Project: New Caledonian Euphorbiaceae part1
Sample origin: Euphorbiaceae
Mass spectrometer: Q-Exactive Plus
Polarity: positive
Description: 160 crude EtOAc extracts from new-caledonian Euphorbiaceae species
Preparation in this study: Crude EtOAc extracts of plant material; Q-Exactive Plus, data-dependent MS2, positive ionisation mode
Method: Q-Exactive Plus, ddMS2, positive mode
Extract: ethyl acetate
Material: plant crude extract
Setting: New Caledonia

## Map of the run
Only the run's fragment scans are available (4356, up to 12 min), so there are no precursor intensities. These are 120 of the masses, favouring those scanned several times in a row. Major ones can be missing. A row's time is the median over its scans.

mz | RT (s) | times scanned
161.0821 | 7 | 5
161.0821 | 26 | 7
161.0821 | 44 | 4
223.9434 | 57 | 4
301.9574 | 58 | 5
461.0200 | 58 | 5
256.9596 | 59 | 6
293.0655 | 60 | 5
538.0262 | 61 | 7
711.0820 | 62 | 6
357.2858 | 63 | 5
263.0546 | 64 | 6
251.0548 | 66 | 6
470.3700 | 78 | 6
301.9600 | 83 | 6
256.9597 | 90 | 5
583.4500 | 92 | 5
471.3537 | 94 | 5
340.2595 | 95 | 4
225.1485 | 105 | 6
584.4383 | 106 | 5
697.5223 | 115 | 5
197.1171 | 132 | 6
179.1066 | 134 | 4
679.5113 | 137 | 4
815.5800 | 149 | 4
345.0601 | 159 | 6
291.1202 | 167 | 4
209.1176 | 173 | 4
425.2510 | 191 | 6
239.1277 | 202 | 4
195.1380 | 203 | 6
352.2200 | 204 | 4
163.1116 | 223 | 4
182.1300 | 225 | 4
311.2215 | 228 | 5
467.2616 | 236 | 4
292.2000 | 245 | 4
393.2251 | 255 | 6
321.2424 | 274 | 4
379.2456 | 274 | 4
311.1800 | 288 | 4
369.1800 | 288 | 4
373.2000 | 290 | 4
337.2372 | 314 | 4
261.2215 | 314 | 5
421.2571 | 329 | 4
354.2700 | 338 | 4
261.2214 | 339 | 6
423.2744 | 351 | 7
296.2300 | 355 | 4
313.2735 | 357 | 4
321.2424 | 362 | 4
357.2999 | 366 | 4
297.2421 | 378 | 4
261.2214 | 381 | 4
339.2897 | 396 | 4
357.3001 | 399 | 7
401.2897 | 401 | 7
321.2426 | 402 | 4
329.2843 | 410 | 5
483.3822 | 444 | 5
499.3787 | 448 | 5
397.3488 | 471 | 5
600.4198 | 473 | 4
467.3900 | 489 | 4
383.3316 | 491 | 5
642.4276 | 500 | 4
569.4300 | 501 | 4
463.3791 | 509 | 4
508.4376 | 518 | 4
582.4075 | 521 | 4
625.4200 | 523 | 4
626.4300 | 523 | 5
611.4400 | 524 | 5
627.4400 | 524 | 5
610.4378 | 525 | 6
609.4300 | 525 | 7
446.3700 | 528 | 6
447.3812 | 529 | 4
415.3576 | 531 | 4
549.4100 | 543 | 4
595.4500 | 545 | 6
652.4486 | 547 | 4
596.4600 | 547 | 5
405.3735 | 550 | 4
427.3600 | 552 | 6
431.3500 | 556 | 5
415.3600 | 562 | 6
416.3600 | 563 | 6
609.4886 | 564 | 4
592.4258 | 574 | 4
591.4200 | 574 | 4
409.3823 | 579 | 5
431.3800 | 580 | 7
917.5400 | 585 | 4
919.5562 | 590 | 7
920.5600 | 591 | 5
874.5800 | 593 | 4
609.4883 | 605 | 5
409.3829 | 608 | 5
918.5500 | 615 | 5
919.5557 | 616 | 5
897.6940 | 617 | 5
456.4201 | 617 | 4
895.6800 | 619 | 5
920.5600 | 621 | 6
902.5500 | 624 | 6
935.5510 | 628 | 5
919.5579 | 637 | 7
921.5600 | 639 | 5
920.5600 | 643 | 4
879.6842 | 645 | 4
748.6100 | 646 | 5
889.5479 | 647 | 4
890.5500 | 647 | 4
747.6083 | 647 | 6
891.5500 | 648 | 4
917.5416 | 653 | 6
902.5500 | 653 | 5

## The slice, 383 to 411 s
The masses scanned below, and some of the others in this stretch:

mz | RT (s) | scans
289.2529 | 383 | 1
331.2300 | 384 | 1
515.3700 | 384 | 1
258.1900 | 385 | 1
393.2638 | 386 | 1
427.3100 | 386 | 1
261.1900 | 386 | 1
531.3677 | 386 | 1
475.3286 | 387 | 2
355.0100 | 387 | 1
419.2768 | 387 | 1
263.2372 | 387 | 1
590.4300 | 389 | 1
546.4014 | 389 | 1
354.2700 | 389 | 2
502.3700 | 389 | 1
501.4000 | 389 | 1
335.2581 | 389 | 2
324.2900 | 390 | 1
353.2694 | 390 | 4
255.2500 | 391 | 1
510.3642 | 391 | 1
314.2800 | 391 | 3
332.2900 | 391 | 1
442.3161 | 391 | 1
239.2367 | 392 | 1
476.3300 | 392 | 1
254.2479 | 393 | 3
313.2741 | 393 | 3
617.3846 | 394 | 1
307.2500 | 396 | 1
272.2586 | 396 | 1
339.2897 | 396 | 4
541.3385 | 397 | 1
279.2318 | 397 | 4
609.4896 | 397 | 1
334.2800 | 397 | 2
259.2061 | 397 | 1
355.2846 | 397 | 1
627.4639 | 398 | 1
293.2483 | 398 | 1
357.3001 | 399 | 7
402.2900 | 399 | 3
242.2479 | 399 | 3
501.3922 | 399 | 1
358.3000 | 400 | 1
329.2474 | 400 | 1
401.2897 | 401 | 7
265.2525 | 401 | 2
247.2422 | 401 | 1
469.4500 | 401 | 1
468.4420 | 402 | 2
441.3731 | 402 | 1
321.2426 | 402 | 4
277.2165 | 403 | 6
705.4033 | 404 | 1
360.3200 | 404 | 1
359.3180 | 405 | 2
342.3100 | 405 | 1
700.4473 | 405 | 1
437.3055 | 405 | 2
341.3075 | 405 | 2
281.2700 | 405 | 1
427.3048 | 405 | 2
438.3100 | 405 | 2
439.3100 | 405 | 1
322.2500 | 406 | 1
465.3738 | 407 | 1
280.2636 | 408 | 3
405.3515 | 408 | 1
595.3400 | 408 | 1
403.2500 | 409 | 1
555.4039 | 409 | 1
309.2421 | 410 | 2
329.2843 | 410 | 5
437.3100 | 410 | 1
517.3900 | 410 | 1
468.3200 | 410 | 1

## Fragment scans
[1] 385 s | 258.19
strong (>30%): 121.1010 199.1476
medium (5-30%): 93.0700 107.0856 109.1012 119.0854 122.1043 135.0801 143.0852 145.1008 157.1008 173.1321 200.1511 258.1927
Fragments with one fitting formula: 109.1012 C8H13+. No formula scored well. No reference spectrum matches.

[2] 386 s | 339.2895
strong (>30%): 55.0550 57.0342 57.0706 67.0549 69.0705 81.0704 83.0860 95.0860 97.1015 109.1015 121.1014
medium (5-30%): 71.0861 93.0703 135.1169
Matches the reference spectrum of MG 18:1: C21H40O4, ion [M+H-H2O]+. Class: monoacylglycerol.
Peak formulas, by exact mass: 109.1015: C8H13+ | 97.1015: C7H13+ | 95.0860: C7H11+ | 93.0703: C7H9+ | 83.0860: C6H11+ | 81.0704: C6H9+ | 71.0861: C5H11+ | 69.0705: C5H9+ | 67.0549: C5H7+ | 57.0706: C4H9+ | 57.0342: C3H5O+ | 55.0550: C4H7+

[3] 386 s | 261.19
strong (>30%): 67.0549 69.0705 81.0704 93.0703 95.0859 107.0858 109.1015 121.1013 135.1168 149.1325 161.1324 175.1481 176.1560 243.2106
Fragments with one fitting formula: 69.0705 C5H9+. No formula scored well. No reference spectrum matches.

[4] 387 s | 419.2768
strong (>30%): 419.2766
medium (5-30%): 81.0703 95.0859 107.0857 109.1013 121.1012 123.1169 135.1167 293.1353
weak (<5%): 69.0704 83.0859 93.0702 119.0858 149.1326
Fragments with one fitting formula: 149.1326 C11H17+, 119.0858 C9H11+, 109.1013 C8H13+, 107.0857 C8H11+, 95.0859 C7H11+, 93.0702 C7H9+, 83.0859 C6H11+, 81.0703 C6H9+, 69.0704 C5H9+. No formula scored well. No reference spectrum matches.

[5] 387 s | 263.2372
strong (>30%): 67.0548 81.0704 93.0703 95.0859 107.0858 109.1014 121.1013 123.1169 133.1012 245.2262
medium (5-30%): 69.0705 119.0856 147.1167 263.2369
[M+H-H2O]+ of FA 18:2, C18H32O2; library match, given at the level the spectrum supports. (fatty acid).
Peak formulas, by exact mass: 263.2369: C18H31O+ precursor | 119.0856: C9H11+ | 109.1014: C8H13+ | 107.0858: C8H11+ | 95.0859: C7H11+ | 93.0703: C7H9+ | 81.0704: C6H9+ | 69.0705: C5H9+ | 67.0548: C5H7+

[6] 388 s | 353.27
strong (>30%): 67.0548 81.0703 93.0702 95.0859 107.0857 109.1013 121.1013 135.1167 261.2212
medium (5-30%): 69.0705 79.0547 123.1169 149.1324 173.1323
Lipid MG 18:3 (C21H36O4, [M+H]+), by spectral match. Compound class: monoacylglycerol.
Peak formulas, by exact mass: 261.2212: C18H29O+ (C3H8O3 lost) | 173.1323: C13H17+ | 149.1324: C11H17+ | 109.1013: C8H13+ | 107.0857: C8H11+ | 95.0859: C7H11+ | 93.0702: C7H9+ | 81.0703: C6H9+ | 79.0547: C6H7+ | 69.0705: C5H9+ | 67.0548: C5H7+

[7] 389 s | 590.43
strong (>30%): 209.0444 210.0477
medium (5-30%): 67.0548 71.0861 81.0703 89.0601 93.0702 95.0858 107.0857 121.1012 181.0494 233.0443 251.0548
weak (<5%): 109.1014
Fragments with one fitting formula: 107.0857 C8H11+, 95.0858 C7H11+, 93.0702 C7H9+, 89.0601 C4H9O2+, 81.0703 C6H9+, 71.0861 C5H11+, 67.0548 C5H7+. No formula scored well. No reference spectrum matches.

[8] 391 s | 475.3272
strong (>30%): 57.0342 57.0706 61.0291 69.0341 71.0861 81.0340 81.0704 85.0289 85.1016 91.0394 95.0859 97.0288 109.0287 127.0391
Fragments with one fitting formula: 97.0288 C5H5O2+, 95.0859 C7H11+, 91.0394 C3H7O3+, 85.1016 C6H13+, 85.0289 C4H5O2+, 81.0704 C6H9+, 81.0340 C5H5O+, 71.0861 C5H11+, 69.0341 C4H5O+, 61.0291 C2H5O2+, 57.0706 C4H9+, 57.0342 C3H5O+. No formula scored well. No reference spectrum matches.

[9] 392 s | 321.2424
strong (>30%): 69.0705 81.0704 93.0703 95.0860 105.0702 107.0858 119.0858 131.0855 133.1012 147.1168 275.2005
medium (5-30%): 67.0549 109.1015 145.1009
Formula C20H32O3 ([M+H]+), rings plus double bonds: 5. No structure assigned.
Peak formulas, by exact mass: 275.2005: C18H27O2+ (C2H6O lost) | 119.0858: C9H11+ | 109.1015: C8H13+ | 107.0858: C8H11+ | 105.0702: C8H9+ | 95.0860: C7H11+ | 93.0703: C7H9+ | 81.0704: C6H9+ | 69.0705: C5H9+ | 67.0549: C5H7+

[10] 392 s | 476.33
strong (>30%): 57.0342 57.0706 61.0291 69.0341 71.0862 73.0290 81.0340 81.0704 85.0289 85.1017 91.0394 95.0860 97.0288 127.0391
Fragments with one fitting formula: 97.0288 C5H5O2+, 95.0860 C7H11+, 91.0394 C3H7O3+, 85.1017 C6H13+, 85.0289 C4H5O2+, 81.0704 C6H9+, 81.0340 C5H5O+, 73.0290 C3H5O2+, 71.0862 C5H11+, 69.0341 C4H5O+, 61.0291 C2H5O2+, 57.0706 C4H9+, 57.0342 C3H5O+. No formula scored well. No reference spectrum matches.

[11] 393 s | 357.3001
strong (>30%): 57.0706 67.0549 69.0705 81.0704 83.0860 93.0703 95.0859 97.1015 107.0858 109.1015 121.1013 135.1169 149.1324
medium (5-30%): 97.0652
Appears at about the same time as scan 2, and the two masses fit one molecule, C21H40O4, as [M+H-H2O]+ there and [M+H]+ here. MG 18:1, C21H40O4, [M+H]+ (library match).
Peak formulas, by exact mass: 149.1324: C11H17+ | 109.1015: C8H13+ | 107.0858: C8H11+ | 97.1015: C7H13+ | 97.0652: C6H9O+ | 95.0859: C7H11+ | 93.0703: C7H9+ | 83.0860: C6H11+ | 81.0704: C6H9+ | 69.0705: C5H9+ | 67.0549: C5H7+ | 57.0706: C4H9+

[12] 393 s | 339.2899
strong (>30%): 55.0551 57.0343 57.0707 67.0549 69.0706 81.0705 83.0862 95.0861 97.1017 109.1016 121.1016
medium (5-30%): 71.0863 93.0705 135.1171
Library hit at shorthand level: MG 18:1 | C21H40O4 | [M+H-H2O]+. Compound class: monoacylglycerol.
Peak formulas, by exact mass: 109.1016: C8H13+ | 97.1017: C7H13+ | 95.0861: C7H11+ | 93.0705: C7H9+ | 83.0862: C6H11+ | 81.0705: C6H9+ | 71.0863: C5H11+ | 69.0706: C5H9+ | 67.0549: C5H7+ | 57.0707: C4H9+ | 57.0343: C3H5O+ | 55.0551: C4H7+

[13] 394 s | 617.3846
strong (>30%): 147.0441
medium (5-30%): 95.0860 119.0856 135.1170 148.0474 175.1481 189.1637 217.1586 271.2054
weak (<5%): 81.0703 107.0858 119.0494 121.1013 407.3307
Fragments with one fitting formula: 119.0856 C9H11+, 95.0860 C7H11+. No formula scored well. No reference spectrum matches.

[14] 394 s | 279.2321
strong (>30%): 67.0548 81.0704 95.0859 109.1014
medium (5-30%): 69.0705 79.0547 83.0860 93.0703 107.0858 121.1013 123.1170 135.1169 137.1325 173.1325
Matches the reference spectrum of FA 18:3: C18H30O2, ion [M+H]+. Belongs to fatty acid.
Peak formulas, by exact mass: 137.1325: C10H17+ | 109.1014: C8H13+ | 107.0858: C8H11+ | 95.0859: C7H11+ | 93.0703: C7H9+ | 83.0860: C6H11+ | 81.0704: C6H9+ | 79.0547: C6H7+ | 69.0705: C5H9+ | 67.0548: C5H7+

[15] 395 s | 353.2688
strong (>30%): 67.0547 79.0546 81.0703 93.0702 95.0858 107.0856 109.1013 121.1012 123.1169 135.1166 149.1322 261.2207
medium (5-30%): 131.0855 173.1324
C21H36O4, seen as [M+H]+: MG 18:3. The chain is known only by its carbons and double bonds. Class: monoacylglycerol.
Peak formulas, by exact mass: 261.2207: C18H29O+ (C3H8O3 lost) | 173.1324: C13H17+ | 149.1322: C11H17+ | 109.1013: C8H13+ | 107.0856: C8H11+ | 95.0858: C7H11+ | 93.0702: C7H9+ | 81.0703: C6H9+ | 79.0546: C6H7+ | 67.0547: C5H7+

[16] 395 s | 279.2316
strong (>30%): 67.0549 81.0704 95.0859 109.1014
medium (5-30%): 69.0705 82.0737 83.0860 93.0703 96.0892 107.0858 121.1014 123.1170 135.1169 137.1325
Lipid FA 18:2;O (C18H32O3, [M+H-H2O]+), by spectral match. The places of the oxygens and of any double bond are not determined. (fatty acid).
Peak formulas, by exact mass: 137.1325: C10H17+ | 109.1014: C8H13+ | 107.0858: C8H11+ | 95.0859: C7H11+ | 93.0703: C7H9+ | 83.0860: C6H11+ | 81.0704: C6H9+ | 69.0705: C5H9+ | 67.0549: C5H7+

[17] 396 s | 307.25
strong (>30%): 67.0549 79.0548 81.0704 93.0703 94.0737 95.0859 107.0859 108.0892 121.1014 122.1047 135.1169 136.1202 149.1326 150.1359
Fragments with one fitting formula: 107.0859 C8H11+, 95.0859 C7H11+, 93.0703 C7H9+, 81.0704 C6H9+, 79.0548 C6H7+, 67.0549 C5H7+. No formula scored well. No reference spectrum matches.

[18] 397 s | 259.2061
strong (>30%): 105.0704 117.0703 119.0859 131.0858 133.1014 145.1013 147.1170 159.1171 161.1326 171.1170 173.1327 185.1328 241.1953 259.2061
Lipid FA 18:4 (C18H28O2, [M+H-H2O]+), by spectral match. Belongs to fatty acid.
Peak formulas, by exact mass: 259.2061: C18H27O+ precursor | 241.1953: C18H25+ (H2O lost) | 185.1328: C14H17+ (C4H10O lost) | 173.1327: C13H17+ (C5H10O lost) | 171.1170: C13H15+ (C5H12O lost) | 161.1326: C12H17+ (C6H10O lost) | 119.0859: C9H11+ | 117.0703: C9H9+ | 105.0704: C8H9+

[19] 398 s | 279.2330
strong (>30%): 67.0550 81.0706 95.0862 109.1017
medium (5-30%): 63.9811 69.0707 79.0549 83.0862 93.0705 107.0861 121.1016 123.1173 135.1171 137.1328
[M+H-H2O]+ of FA 18:2;O, C18H32O3; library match, given at the level the spectrum supports. The places of the oxygens and of any double bond are not determined. Class: fatty acid.
Peak formulas, by exact mass: 137.1328: C10H17+ | 109.1017: C8H13+ | 107.0861: C8H11+ | 95.0862: C7H11+ | 93.0705: C7H9+ | 83.0862: C6H11+ | 81.0706: C6H9+ | 79.0549: C6H7+ | 69.0707: C5H9+ | 67.0550: C5H7+

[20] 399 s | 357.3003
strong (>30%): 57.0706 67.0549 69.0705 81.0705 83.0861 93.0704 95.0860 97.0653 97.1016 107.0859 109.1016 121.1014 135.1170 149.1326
This mass peaks at the same time as that of scan 2, and together they fit one molecule, C21H40O4, as [M+H-H2O]+ there and [M+H]+ here. [M+H]+ of MG 18:1, C21H40O4; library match, given at the level the spectrum supports. (monoacylglycerol).
Peak formulas, by exact mass: 149.1326: C11H17+ | 109.1016: C8H13+ | 107.0859: C8H11+ | 97.1016: C7H13+ | 97.0653: C6H9O+ | 95.0860: C7H11+ | 93.0704: C7H9+ | 83.0861: C6H11+ | 81.0705: C6H9+ | 69.0705: C5H9+ | 67.0549: C5H7+ | 57.0706: C4H9+

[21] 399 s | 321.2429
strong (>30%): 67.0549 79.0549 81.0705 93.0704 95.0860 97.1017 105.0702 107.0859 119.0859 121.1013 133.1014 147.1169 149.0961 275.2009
Formula C20H32O3, ion [M+H]+. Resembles 5-(1,2,4a,5-tetramethyl-7-oxo-3,4,8,8a-tetrahydro-2H-naphthalen-1-yl)-3-methylpentanoic acid (CC1=CC(=O)CC2C1(C)CCC(C)C2(C)CCC(C)CC(=O)O) but not peak for peak; possibly an isomer. Ambiguous: 6-Oxocativic acid (CC1=CC(=O)C2C(C)(C)CCCC2(C)C1CCC(C)CC(=O)O) fits too. Compound class: Prenol lipids.
Peak formulas, by exact mass: 149.0961: C10H13O+ | 119.0859: C9H11+ | 107.0859: C8H11+ | 105.0702: C8H9+ | 97.1017: C7H13+ | 95.0860: C7H11+ | 93.0704: C7H9+ | 81.0705: C6H9+ | 79.0549: C6H7+ | 67.0549: C5H7+

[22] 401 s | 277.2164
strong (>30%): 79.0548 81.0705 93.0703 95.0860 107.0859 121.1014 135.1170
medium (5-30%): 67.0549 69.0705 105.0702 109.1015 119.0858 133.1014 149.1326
C18H30O3, seen as [M+H-H2O]+: FA 18:3;O.
Peak formulas, by exact mass: 149.1326: C11H17+ | 119.0858: C9H11+ | 109.1015: C8H13+ | 107.0859: C8H11+ | 105.0702: C8H9+ | 95.0860: C7H11+ | 93.0703: C7H9+ | 81.0705: C6H9+ | 79.0548: C6H7+ | 69.0705: C5H9+ | 67.0549: C5H7+

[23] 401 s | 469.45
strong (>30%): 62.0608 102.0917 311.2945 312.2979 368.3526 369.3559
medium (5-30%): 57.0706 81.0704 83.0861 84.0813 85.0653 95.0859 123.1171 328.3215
Fragments with one fitting formula: 102.0917 C5H12NO+, 95.0859 C7H11+, 85.0653 C5H9O+, 84.0813 C5H10N+, 83.0861 C6H11+, 81.0704 C6H9+, 62.0608 C2H8NO+, 57.0706 C4H9+. No formula scored well. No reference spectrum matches.

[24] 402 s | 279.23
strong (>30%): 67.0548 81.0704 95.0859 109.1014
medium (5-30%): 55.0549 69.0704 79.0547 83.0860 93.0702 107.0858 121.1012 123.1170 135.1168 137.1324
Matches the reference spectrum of FA 18:2;O: C18H32O3, ion [M+H-H2O]+.
Peak formulas, by exact mass: 137.1324: C10H17+ | 109.1014: C8H13+ | 107.0858: C8H11+ | 95.0859: C7H11+ | 93.0702: C7H9+ | 83.0860: C6H11+ | 81.0704: C6H9+ | 79.0547: C6H7+ | 69.0704: C5H9+ | 67.0548: C5H7+ | 55.0549: C4H7+

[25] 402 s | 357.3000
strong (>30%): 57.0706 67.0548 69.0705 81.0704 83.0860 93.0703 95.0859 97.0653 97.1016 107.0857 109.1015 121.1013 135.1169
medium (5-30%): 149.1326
This mass peaks at the same time as that of scan 2, and the two masses fit one molecule, C21H40O4, as [M+H-H2O]+ there and [M+H]+ here. [M+H]+ of MG 18:1, C21H40O4; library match, given at the level the spectrum supports. Double-bond position and branching are not determined. Compound class: monoacylglycerol.
Peak formulas, by exact mass: 149.1326: C11H17+ | 109.1015: C8H13+ | 107.0857: C8H11+ | 97.1016: C7H13+ | 97.0653: C6H9O+ | 95.0859: C7H11+ | 93.0703: C7H9+ | 83.0860: C6H11+ | 81.0704: C6H9+ | 69.0705: C5H9+ | 67.0548: C5H7+ | 57.0706: C4H9+

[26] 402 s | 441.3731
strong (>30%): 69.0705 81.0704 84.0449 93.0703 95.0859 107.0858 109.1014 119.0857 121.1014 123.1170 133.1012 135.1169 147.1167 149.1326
[M+H-2H2O]+ of Protopanaxatriol (C30H52O4); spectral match. C1C(O)C2C(C)(C)C(O)CCC2(C)C2CC(O)C3C(C(C)(O)CCC=C(C)C)CCC3(C)C12C.
Peak formulas, by exact mass: 149.1326: C11H17+ | 119.0857: C9H11+ | 109.1014: C8H13+ | 107.0858: C8H11+ | 95.0859: C7H11+ | 93.0703: C7H9+ | 81.0704: C6H9+ | 69.0705: C5H9+

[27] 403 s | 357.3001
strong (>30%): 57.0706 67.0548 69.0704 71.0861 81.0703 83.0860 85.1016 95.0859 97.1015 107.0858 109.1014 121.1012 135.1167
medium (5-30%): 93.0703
This mass peaks at the same time as that of scan 2, and together they fit one molecule, C21H40O4, as [M+H-H2O]+ there and [M+H]+ here. [M+H]+ of MG 18:1, C21H40O4; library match, given at the level the spectrum supports.
Peak formulas, by exact mass: 109.1014: C8H13+ | 107.0858: C8H11+ | 97.1015: C7H13+ | 95.0859: C7H11+ | 93.0703: C7H9+ | 85.1016: C6H13+ | 83.0860: C6H11+ | 81.0703: C6H9+ | 71.0861: C5H11+ | 69.0704: C5H9+ | 67.0548: C5H7+ | 57.0706: C4H9+

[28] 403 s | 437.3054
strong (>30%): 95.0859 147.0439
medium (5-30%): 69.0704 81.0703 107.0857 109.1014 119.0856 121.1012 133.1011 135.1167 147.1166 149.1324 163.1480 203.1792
Fragments with one fitting formula: 163.1480 C12H19+, 149.1324 C11H17+, 119.0856 C9H11+, 109.1014 C8H13+, 107.0857 C8H11+, 95.0859 C7H11+, 81.0703 C6H9+, 69.0704 C5H9+. No formula scored well. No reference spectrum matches.

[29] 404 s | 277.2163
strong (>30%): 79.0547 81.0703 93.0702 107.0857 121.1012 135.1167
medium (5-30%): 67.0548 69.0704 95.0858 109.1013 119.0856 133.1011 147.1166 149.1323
FA 18:3;O, C18H30O3, [M+H-H2O]+ (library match).
Peak formulas, by exact mass: 149.1323: C11H17+ | 119.0856: C9H11+ | 109.1013: C8H13+ | 107.0857: C8H11+ | 95.0858: C7H11+ | 93.0702: C7H9+ | 81.0703: C6H9+ | 79.0547: C6H7+ | 69.0704: C5H9+ | 67.0548: C5H7+

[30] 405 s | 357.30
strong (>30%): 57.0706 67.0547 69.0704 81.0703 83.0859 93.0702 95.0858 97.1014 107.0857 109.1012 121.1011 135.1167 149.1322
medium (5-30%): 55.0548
This mass peaks at the same time as that of scan 2, and together they fit one molecule, C21H40O4, as [M+H-H2O]+ there and [M+H]+ here. [M+H]+ of MG 18:1, C21H40O4; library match, given at the level the spectrum supports.
Peak formulas, by exact mass: 149.1322: C11H17+ | 109.1012: C8H13+ | 107.0857: C8H11+ | 97.1014: C7H13+ | 95.0858: C7H11+ | 93.0702: C7H9+ | 83.0859: C6H11+ | 81.0703: C6H9+ | 69.0704: C5H9+ | 67.0547: C5H7+ | 57.0706: C4H9+ | 55.0548: C4H7+

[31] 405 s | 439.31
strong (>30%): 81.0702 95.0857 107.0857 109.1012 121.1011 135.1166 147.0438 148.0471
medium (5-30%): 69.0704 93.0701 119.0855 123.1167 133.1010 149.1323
Fragments with one fitting formula: 149.1323 C11H17+, 119.0855 C9H11+, 109.1012 C8H13+, 107.0857 C8H11+, 95.0857 C7H11+, 93.0701 C7H9+, 81.0702 C6H9+, 69.0704 C5H9+. No formula scored well. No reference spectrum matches.

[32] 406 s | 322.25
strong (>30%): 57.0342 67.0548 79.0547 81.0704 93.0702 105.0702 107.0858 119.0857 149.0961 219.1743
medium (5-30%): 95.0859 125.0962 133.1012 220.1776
Fragments with one fitting formula: 119.0857 C9H11+, 107.0858 C8H11+, 105.0702 C8H9+, 95.0859 C7H11+, 93.0702 C7H9+, 81.0704 C6H9+, 79.0547 C6H7+, 67.0548 C5H7+, 57.0342 C3H5O+. No formula scored well. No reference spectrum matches.

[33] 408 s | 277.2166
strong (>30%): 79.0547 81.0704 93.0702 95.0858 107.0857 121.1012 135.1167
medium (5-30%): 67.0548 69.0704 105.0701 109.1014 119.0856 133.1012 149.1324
C18H30O3, seen as [M+H-H2O]+: FA 18:3;O.
Peak formulas, by exact mass: 149.1324: C11H17+ | 119.0856: C9H11+ | 109.1014: C8H13+ | 107.0857: C8H11+ | 105.0701: C8H9+ | 95.0858: C7H11+ | 93.0702: C7H9+ | 81.0704: C6H9+ | 79.0547: C6H7+ | 69.0704: C5H9+ | 67.0548: C5H7+

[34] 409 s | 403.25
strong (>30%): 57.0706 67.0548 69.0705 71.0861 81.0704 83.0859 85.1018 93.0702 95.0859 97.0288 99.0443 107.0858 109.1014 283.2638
Fragments with one fitting formula: 109.1014 C8H13+, 107.0858 C8H11+, 97.0288 C5H5O2+, 95.0859 C7H11+, 93.0702 C7H9+, 85.1018 C6H13+, 83.0859 C6H11+, 81.0704 C6H9+, 71.0861 C5H11+, 69.0705 C5H9+, 67.0548 C5H7+, 57.0706 C4H9+. No formula scored well. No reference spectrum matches.

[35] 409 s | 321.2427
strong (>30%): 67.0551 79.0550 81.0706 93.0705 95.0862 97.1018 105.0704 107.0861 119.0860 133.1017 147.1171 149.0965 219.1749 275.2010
Formula C20H32O3, ion [M+H]+. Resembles 5-(1,2,4a,5-tetramethyl-7-oxo-3,4,8,8a-tetrahydro-2H-naphthalen-1-yl)-3-methylpentanoic acid (CC1=CC(=O)CC2C1(C)CCC(C)C2(C)CCC(C)CC(=O)O) but not peak for peak; possibly an isomer.
Peak formulas, by exact mass: 149.0965: C10H13O+ | 119.0860: C9H11+ | 107.0861: C8H11+ | 105.0704: C8H9+ | 97.1018: C7H13+ | 95.0862: C7H11+ | 93.0705: C7H9+ | 81.0706: C6H9+ | 79.0550: C6H7+ | 67.0551: C5H7+

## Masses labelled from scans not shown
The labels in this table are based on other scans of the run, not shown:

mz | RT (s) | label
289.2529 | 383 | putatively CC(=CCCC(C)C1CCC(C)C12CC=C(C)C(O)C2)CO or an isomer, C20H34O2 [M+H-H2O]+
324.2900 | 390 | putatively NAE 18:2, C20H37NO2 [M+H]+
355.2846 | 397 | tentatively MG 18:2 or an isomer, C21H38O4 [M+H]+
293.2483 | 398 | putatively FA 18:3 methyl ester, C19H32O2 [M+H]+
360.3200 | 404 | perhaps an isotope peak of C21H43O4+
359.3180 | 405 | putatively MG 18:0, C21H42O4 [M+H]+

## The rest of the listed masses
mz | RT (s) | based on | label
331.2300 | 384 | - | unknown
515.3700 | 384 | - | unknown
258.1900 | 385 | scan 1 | unknown
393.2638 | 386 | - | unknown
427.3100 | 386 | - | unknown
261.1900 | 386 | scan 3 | unknown
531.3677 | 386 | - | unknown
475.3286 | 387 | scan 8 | unknown
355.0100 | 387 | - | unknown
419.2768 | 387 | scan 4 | unknown
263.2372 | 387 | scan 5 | putatively FA 18:2, C18H32O2 [M+H-H2O]+
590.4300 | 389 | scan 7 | unknown
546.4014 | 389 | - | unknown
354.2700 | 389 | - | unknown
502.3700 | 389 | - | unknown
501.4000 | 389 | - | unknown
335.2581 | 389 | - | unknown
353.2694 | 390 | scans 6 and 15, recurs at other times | putatively MG 18:3, C21H36O4 [M+H]+ (perhaps background, or a peak's tail)
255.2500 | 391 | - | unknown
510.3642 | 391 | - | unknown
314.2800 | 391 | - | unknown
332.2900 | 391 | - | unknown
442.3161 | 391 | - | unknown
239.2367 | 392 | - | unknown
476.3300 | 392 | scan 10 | unknown
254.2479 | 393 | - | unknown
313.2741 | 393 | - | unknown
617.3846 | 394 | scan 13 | unknown
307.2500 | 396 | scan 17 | unknown
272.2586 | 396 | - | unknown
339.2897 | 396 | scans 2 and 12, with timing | probably [M+H-H2O]+ of the molecule that gives 357.3001 (putatively MG 18:1)
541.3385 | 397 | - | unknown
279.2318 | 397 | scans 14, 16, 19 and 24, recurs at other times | putatively FA 18:3, C18H30O2 [M+H]+ (perhaps background, or a peak's tail)
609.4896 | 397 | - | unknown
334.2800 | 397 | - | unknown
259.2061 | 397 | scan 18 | putatively FA 18:4, C18H28O2 [M+H-H2O]+
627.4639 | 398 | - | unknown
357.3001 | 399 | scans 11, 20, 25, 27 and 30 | putatively MG 18:1, C21H40O4 [M+H]+
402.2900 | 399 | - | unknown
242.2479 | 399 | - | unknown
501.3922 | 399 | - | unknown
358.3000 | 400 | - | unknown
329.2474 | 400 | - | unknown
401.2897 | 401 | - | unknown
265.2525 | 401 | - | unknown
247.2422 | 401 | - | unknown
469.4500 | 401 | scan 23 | unknown
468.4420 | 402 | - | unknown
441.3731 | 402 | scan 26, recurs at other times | putatively Protopanaxatriol, C30H52O4 [M+H-2H2O]+ (perhaps background, or a peak's tail)
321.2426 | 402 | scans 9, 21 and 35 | tentatively 5-(1,2,4a,5-tetramethyl-7-oxo-3,4,8,8a-tetrahydro-2H-naphthalen-1-yl)-3-methylpentanoic acid or an isomer, C20H32O3 [M+H]+
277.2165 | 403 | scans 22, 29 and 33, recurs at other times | putatively FA 18:3;O, C18H30O3 [M+H-H2O]+ (perhaps background, or a peak's tail)
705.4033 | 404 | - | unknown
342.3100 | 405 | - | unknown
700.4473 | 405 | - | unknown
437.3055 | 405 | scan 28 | unknown
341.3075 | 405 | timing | probably [M+H-H2O]+ of the molecule that gives 359.3180 (putatively MG 18:0)
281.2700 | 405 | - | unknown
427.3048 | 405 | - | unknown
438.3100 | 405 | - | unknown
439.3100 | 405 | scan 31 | unknown
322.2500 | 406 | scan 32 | unknown
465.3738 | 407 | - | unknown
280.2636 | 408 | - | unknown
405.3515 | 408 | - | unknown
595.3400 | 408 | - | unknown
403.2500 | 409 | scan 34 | unknown
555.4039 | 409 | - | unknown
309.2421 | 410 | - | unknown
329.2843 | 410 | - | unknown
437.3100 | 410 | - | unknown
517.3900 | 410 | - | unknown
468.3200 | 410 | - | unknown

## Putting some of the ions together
- At 399 s, 2 masses probably come from one molecule, putatively MG 18:1 (C21H40O4): 357.3001 [M+H]+ and 339.2897 [M+H-H2O]+.
- At 405 s, 2 masses probably come from one molecule, putatively MG 18:0 (C21H42O4): 359.3180 [M+H]+ and 341.3075 [M+H-H2O]+.